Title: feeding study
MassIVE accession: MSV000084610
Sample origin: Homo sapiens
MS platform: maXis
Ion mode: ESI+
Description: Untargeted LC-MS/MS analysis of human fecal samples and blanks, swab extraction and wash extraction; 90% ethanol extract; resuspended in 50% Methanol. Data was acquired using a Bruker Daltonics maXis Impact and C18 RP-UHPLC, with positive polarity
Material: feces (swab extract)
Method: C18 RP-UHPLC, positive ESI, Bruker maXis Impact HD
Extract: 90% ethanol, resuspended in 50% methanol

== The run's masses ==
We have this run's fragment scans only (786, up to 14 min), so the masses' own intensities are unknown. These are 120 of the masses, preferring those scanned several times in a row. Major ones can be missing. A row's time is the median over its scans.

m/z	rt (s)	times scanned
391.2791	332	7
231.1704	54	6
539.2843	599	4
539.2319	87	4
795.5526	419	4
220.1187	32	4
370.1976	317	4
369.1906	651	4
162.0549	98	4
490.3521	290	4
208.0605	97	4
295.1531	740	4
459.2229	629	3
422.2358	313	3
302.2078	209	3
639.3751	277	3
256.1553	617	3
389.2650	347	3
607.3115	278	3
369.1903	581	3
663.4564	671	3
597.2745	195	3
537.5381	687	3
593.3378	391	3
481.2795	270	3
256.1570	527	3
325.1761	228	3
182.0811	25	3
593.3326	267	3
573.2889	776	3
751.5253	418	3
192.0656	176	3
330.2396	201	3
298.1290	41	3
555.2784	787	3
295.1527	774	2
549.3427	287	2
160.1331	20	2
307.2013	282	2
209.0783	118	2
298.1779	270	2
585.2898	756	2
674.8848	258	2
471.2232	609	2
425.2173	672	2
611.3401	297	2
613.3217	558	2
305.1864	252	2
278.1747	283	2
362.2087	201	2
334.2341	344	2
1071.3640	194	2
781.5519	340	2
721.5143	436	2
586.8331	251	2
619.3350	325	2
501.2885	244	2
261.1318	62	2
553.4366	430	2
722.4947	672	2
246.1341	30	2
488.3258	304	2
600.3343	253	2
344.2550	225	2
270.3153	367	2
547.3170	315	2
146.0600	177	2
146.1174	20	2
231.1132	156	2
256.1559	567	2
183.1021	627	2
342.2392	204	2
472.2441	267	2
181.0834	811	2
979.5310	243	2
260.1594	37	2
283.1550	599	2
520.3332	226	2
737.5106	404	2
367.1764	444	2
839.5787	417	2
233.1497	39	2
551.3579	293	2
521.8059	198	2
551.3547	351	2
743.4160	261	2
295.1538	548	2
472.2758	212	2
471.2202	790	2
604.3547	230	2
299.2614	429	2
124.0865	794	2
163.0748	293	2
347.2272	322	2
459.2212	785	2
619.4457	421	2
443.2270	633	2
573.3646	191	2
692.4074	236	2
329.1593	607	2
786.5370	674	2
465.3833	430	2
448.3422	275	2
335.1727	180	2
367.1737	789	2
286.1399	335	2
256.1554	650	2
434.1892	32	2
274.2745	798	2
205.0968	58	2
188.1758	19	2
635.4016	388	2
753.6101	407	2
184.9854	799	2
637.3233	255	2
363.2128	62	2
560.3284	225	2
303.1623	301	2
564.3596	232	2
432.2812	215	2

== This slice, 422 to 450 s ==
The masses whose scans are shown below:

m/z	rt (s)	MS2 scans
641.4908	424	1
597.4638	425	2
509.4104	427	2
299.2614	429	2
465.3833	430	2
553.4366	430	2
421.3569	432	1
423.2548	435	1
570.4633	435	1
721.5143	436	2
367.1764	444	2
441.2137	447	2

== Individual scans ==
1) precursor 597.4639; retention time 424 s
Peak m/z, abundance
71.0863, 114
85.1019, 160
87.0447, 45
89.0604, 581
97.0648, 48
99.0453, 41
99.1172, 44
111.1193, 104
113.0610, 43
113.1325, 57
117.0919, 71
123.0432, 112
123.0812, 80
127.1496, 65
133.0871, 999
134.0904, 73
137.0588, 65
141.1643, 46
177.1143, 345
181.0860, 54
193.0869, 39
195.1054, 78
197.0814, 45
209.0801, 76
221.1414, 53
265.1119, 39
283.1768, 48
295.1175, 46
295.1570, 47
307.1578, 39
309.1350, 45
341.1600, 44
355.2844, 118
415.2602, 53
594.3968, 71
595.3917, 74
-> By mass alone: 117.0919 C6H13O2+, 113.1325 C8H17+, 89.0604 C4H9O2+, 85.1019 C6H13+, 71.0863 C5H11+. Possible markers: 89.0604 (polyethylene glycol unit). No formula scored well. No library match.

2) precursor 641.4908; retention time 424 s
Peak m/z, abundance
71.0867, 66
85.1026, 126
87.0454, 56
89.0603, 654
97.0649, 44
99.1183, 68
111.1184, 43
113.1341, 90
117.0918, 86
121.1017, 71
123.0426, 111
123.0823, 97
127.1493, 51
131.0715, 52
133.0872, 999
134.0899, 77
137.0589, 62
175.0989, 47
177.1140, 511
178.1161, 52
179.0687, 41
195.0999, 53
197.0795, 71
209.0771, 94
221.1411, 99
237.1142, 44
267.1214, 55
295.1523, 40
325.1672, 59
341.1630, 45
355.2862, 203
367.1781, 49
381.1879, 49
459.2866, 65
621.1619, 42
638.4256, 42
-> By mass alone: 127.1493 C9H19+, 121.1017 C9H13+, 117.0918 C6H13O2+, 89.0603 C4H9O2+, 71.0867 C5H11+. Possible markers: 89.0603 (polyethylene glycol unit). No formula scored well. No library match.

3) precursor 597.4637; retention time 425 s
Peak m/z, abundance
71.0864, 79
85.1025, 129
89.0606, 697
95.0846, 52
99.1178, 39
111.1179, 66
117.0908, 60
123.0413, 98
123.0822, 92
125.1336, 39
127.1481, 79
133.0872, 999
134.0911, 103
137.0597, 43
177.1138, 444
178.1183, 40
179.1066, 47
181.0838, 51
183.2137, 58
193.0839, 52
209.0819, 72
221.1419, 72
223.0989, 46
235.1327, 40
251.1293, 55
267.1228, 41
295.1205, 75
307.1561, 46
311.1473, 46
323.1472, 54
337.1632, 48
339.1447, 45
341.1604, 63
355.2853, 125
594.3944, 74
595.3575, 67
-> By mass alone: 127.1481 C9H19+, 111.1179 C8H15+, 89.0606 C4H9O2+, 85.1025 C6H13+, 71.0864 C5H11+. Possible markers: 89.0606 (polyethylene glycol unit). No formula scored well. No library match.

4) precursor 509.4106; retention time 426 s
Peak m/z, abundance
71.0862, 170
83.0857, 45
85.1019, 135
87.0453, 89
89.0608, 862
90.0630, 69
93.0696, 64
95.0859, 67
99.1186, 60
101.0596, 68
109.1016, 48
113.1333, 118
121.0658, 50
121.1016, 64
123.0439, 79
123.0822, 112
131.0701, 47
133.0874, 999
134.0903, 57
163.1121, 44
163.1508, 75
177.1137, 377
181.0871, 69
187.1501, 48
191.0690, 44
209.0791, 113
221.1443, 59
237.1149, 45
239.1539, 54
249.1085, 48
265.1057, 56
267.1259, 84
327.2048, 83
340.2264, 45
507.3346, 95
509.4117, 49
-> Best ion formula, uncertain: C27H57O8+.

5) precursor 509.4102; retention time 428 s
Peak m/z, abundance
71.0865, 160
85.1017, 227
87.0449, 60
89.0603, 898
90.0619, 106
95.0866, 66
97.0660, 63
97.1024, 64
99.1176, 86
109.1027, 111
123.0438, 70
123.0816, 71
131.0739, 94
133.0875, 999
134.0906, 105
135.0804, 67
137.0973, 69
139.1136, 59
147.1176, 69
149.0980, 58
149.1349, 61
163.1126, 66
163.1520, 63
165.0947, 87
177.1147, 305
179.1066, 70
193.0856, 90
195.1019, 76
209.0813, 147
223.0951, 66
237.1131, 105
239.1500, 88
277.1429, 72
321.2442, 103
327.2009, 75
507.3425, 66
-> Best ion formula, uncertain: C27H57O8+. A better scan would help confirm this.

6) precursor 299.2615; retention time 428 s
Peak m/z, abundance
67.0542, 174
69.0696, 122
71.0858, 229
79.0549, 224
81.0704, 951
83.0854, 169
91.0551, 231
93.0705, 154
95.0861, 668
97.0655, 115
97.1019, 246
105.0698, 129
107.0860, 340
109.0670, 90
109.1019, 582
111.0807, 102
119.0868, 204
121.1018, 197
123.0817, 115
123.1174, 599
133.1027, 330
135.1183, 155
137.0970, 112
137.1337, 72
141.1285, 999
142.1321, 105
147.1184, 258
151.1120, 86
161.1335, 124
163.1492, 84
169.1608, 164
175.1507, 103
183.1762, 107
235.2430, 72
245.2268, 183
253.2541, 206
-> [M+H]+ of C18H34O3; best candidate, uncertain: 10-Oxooctadecanoic acid, CCCCCCCCC(=O)CCCCCCCCC(=O)O. (p = 0.65). Class: Fatty Acyls.
Peak formulas, by exact mass: 67.0542 C5H7+ | 69.0696 C5H9+ | 71.0858 C5H11+ | 79.0549 C6H7+ | 81.0704 C6H9+ | 83.0854 C6H11+ | 91.0551 C7H7+ | 93.0705 C7H9+ | 95.0861 C7H11+ | 97.0655 C6H9O+ | 97.1019 C7H13+ | 105.0698 C8H9+ | 107.0860 C8H11+ | 109.1019 C8H13+ | 111.0807 C7H11O+ | 119.0868 C9H11+ | 121.1018 C9H13+ | 123.1174 C9H15+ | 137.0970 C9H13O+ | 137.1337 C10H17+ | 141.1285 C9H17O+ | 151.1120 C10H15O+ | 161.1335 C12H17+ | 163.1492 C12H19+ | 235.2430 C17H31+ | 245.2268 C18H29+ | 253.2541 C17H33O+
Ranked candidates for C18H34O3 [M+H]+: 10-Oxooctadecanoic acid, CCCCCCCCC(=O)CCCCCCCCC(=O)O: 0.65 | something else: 0.35

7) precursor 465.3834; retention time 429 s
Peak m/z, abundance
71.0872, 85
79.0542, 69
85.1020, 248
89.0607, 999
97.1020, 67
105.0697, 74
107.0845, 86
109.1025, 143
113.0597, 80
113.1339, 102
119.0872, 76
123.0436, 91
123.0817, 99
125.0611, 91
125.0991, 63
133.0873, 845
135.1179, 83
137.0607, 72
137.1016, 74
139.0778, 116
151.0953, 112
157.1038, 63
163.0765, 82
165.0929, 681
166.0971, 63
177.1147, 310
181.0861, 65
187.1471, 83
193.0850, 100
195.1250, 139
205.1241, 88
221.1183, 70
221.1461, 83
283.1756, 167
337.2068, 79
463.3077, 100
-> By mass alone: 135.1179 C10H15+, 109.1025 C8H13+, 105.0697 C8H9+, 97.1020 C7H13+, 89.0607 C4H9O2+, 85.1020 C6H13+, 79.0542 C6H7+. Possible markers: 89.0607 (polyethylene glycol unit). No formula scored well. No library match.

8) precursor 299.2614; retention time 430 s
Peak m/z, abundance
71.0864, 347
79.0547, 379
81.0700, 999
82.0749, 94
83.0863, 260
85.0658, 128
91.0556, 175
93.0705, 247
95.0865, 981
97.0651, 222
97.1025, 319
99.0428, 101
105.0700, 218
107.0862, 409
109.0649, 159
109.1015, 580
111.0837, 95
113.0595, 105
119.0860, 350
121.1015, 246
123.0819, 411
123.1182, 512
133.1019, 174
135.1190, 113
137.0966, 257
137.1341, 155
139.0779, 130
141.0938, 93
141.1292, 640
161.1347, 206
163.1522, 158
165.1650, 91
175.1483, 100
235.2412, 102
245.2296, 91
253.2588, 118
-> [M+H]+ of C18H34O3; best candidate, uncertain: 10-Oxooctadecanoic acid, CCCCCCCCC(=O)CCCCCCCCC(=O)O. (p = 0.63). Class: Fatty Acyls.
Peak formulas, by exact mass: 71.0864 C5H11+ | 79.0547 C6H7+ | 81.0700 C6H9+ | 83.0863 C6H11+ | 85.0658 C5H9O+ | 93.0705 C7H9+ | 95.0865 C7H11+ | 97.0651 C6H9O+ | 97.1025 C7H13+ | 99.0428 C5H7O2+ | 105.0700 C8H9+ | 107.0862 C8H11+ | 109.0649 C7H9O+ | 109.1015 C8H13+ | 113.0595 C6H9O2+ | 119.0860 C9H11+ | 121.1015 C9H13+ | 133.1019 C10H13+ | 137.0966 C9H13O+ | 165.1650 C12H21+ | 235.2412 C17H31+
Ranked candidates for C18H34O3 [M+H]+: 10-Oxooctadecanoic acid, CCCCCCCCC(=O)CCCCCCCCC(=O)O: 0.63 | something else: 0.37

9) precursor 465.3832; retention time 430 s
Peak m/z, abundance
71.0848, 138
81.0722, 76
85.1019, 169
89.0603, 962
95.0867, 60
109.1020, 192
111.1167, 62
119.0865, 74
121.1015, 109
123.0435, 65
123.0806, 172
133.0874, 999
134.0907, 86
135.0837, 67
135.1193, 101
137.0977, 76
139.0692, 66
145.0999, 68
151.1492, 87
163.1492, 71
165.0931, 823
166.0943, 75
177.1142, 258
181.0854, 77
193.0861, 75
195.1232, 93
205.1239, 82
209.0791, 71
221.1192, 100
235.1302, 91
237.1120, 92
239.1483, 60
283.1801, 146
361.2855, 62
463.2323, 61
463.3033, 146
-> Best ion formula, uncertain: C25H53O7+. Much of the strong signal is not assigned to this ion.

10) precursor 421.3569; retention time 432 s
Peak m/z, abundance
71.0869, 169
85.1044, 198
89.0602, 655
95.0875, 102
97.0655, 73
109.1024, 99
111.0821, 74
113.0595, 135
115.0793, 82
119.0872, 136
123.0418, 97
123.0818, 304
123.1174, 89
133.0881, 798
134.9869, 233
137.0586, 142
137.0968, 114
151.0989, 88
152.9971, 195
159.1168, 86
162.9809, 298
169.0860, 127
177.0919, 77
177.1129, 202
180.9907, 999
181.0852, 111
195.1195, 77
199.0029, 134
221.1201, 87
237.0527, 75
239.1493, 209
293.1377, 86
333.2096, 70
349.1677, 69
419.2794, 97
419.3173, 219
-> Best ion formula, uncertain: C23H49O6+. A better scan would help confirm this. Much of the strong signal is not assigned to this ion.

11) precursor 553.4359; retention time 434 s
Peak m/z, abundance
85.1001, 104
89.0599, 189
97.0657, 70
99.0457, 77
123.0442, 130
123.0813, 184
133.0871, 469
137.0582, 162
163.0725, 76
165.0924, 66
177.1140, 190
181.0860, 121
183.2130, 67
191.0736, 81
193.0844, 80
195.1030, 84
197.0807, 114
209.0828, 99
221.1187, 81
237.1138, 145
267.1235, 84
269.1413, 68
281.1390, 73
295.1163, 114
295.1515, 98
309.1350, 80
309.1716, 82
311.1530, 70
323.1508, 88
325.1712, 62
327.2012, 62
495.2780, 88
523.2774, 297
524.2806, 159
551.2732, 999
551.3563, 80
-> Best ion formula, uncertain: C29H61O9+. A better scan would help confirm this.

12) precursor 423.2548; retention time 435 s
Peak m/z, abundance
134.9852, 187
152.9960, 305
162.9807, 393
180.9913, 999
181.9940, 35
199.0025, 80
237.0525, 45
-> Best ion formula, uncertain: C20H40O7P+. A better scan would help confirm this.

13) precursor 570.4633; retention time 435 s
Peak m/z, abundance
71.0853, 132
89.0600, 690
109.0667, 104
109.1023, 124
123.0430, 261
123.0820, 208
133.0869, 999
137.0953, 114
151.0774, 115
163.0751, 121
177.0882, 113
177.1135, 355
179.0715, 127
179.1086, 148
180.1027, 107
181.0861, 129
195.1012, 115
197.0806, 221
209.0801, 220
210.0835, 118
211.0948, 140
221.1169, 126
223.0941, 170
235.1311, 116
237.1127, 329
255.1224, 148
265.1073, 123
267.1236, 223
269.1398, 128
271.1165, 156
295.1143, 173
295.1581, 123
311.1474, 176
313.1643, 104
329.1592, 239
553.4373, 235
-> Best ion formula, uncertain: C29H64NO9+. The call may need more than this one scan. (p = 0.56).
Peak formulas, by exact mass: 71.0853 C5H11+ | 89.0600 C4H9O2+ | 109.1023 C8H13+ | 133.0869 C6H13O3+ | 137.0953 C9H13O+ | 163.0751 C10H11O2+ | 177.1135 C8H17O4+ | 179.0715 C10H11O3+ | 180.1027 C10H14NO2+ | 181.0861 C10H13O3+ | 195.1012 C11H15O3+ | 197.0806 C10H13O4+ | 209.0801 C11H13O4+ | 211.0948 C11H15O4+ | 221.1169 C13H17O3+ | 235.1311 C14H19O3+ | 237.1127 C13H17O4+ | 255.1224 C13H19O5+ | 269.1398 C14H21O5+
Ranked candidates for C29H60O9 [M+NH4]+: CCCCCCCCCCCCCOCCOCCOCCOCCOCCOCCOCCOCCO: 0.12 | something else: 0.88

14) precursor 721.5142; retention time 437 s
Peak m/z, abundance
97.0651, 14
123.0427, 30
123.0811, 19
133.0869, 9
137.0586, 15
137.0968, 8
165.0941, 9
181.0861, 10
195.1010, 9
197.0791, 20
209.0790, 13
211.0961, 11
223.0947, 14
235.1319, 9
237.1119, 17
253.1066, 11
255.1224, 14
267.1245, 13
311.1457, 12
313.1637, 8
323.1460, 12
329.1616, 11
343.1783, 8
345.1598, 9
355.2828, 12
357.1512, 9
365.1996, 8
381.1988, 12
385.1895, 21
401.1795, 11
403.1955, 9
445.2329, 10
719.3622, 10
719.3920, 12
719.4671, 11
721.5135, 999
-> By mass alone: 137.0968 C9H13O+. No formula scored well. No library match.

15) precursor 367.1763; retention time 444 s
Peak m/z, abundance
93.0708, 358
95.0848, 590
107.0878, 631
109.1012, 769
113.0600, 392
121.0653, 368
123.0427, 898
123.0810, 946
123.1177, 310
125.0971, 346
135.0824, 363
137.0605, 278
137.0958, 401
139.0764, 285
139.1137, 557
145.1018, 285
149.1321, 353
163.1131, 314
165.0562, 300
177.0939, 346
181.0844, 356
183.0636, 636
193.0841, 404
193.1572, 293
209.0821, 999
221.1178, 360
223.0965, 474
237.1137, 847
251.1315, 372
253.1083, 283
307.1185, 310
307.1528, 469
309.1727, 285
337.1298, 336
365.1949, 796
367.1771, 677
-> Best ion formula, uncertain: C19H27O7+. A better scan would help confirm this. (p = 0.82).
Peak formulas, by exact mass: 93.0708 C7H9+ | 95.0848 C7H11+ | 109.1012 C8H13+ | 113.0600 C6H9O2+ | 121.0653 C8H9O+ | 123.1177 C9H15+ | 125.0971 C8H13O+ | 137.0958 C9H13O+ | 139.0764 C8H11O2+ | 145.1018 C11H13+ | 149.1321 C11H17+ | 181.0844 C10H13O3+ | 183.0636 C9H11O4+ | 193.0841 C11H13O3+ | 193.1572 C13H21O+ | 209.0821 C11H13O4+ | 221.1178 C13H17O3+ | 223.0965 C12H15O4+ | 237.1137 C13H17O4+ | 253.1083 C13H17O5+ | 307.1185 C16H19O6+ | 307.1528 C17H23O5+ | 337.1298 C17H21O7+ | 367.1771 C19H27O7+ precursor

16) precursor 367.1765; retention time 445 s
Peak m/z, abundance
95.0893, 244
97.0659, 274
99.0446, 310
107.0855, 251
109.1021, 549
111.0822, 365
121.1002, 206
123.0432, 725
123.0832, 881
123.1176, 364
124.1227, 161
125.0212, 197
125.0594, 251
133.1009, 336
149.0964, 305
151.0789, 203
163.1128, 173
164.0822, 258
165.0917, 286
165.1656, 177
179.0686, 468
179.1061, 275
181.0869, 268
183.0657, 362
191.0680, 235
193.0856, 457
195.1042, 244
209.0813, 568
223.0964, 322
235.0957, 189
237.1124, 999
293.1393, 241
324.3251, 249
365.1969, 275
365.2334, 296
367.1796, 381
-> Best ion formula, uncertain: C19H27O7+. A better scan would help confirm this. (p = 0.83).
Peak formulas, by exact mass: 97.0659 C6H9O+ | 99.0446 C5H7O2+ | 107.0855 C8H11+ | 109.1021 C8H13+ | 121.1002 C9H13+ | 123.1176 C9H15+ | 125.0594 C7H9O2+ | 133.1009 C10H13+ | 149.0964 C10H13O+ | 163.1128 C11H15O+ | 165.0917 C10H13O2+ | 179.0686 C10H11O3+ | 179.1061 C11H15O2+ | 181.0869 C10H13O3+ | 183.0657 C9H11O4+ | 193.0856 C11H13O3+ | 209.0813 C11H13O4+ | 223.0964 C12H15O4+ | 235.0957 C13H15O4+ | 237.1124 C13H17O4+ | 293.1393 C16H21O5+

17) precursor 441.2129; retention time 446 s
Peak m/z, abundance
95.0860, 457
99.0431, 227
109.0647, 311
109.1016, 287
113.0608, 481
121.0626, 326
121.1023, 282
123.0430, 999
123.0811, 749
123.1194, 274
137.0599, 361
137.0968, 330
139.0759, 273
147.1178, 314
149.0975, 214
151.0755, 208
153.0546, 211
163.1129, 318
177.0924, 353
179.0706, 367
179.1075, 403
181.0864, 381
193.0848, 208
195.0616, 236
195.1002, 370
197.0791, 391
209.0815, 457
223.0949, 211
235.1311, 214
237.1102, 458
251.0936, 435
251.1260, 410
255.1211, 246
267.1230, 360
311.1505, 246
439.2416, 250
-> Ranked ion formulas (unconfirmed): C22H33O9+ 0.59; C23H29N4O5+ 0.16. Top candidate: [M+H]+ of C22H32O9. Assuming C22H33O9+: fragment formulas: 311.1505 C16H23O6+, 267.1230 C14H19O5+, 255.1211 C13H19O5+, 251.1260 C14H19O4+, 237.1102 C13H17O4+, 235.1311 C14H19O3+, 223.0949 C12H15O4+, 209.0815 C11H13O4+, 197.0791 C10H13O4+, 195.1002 C11H15O3+, 193.0848 C11H13O3+, 181.0864 C10H13O3+, 179.1075 C11H15O2+, 179.0706 C10H11O3+, 177.0924 C11H13O2+, 163.1129 C11H15O+, 153.0546 C8H9O3+, 151.0755 C9H11O2+, 147.1178 C11H15+, 139.0759 C8H11O2+, 137.0968 C9H13O+, 121.1023 C9H13+, 113.0608 C6H9O2+, 109.1016 C8H13+, 109.0647 C7H9O+, 99.0431 C5H7O2+, 95.0860 C7H11+. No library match.

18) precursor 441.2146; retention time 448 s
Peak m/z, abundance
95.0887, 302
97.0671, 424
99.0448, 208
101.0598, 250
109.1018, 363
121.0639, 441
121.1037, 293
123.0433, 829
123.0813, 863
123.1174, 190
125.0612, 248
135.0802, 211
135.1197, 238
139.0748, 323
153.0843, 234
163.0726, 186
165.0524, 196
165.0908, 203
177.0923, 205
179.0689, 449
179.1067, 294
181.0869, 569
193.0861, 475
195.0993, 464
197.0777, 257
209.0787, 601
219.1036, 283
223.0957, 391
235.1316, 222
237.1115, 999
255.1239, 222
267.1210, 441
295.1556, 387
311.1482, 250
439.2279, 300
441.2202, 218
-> Losses from the precursor: C6H10O4 to 295.1556. By mass alone: 123.1174 C9H15+, 109.1018 C8H13+, 99.0448 C5H7O2+. Ranked ion formulas (unconfirmed): C23H29N4O5+ 0.09. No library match.

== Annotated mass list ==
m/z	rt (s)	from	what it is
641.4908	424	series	likely a PEG-type polymer or detergent, one of a series with steps of C2H4O
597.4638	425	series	likely a PEG-type polymer or detergent, one of a series with steps of C2H4O
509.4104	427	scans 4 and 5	tentatively C27H57O8+, in a PEG-type series, so probably a contaminant
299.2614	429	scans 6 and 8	tentatively 10-Oxooctadecanoic acid, C18H34O3 [M+H]+
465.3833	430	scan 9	tentatively C25H53O7+ (the spectrum may be mixed), in a PEG-type series, so probably a contaminant
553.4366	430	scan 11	tentatively C29H61O9+, in a PEG-type series, so probably a contaminant
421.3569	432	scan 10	tentatively C23H49O6+ (the spectrum may be mixed), in a PEG-type series, so probably a contaminant
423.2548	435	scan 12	tentatively C20H40O7P+
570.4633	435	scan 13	tentatively C29H64NO9+
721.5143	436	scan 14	not assigned
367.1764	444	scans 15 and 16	tentatively C19H27O7+
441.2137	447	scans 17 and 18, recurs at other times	not assigned (perhaps background, or a peak's tail)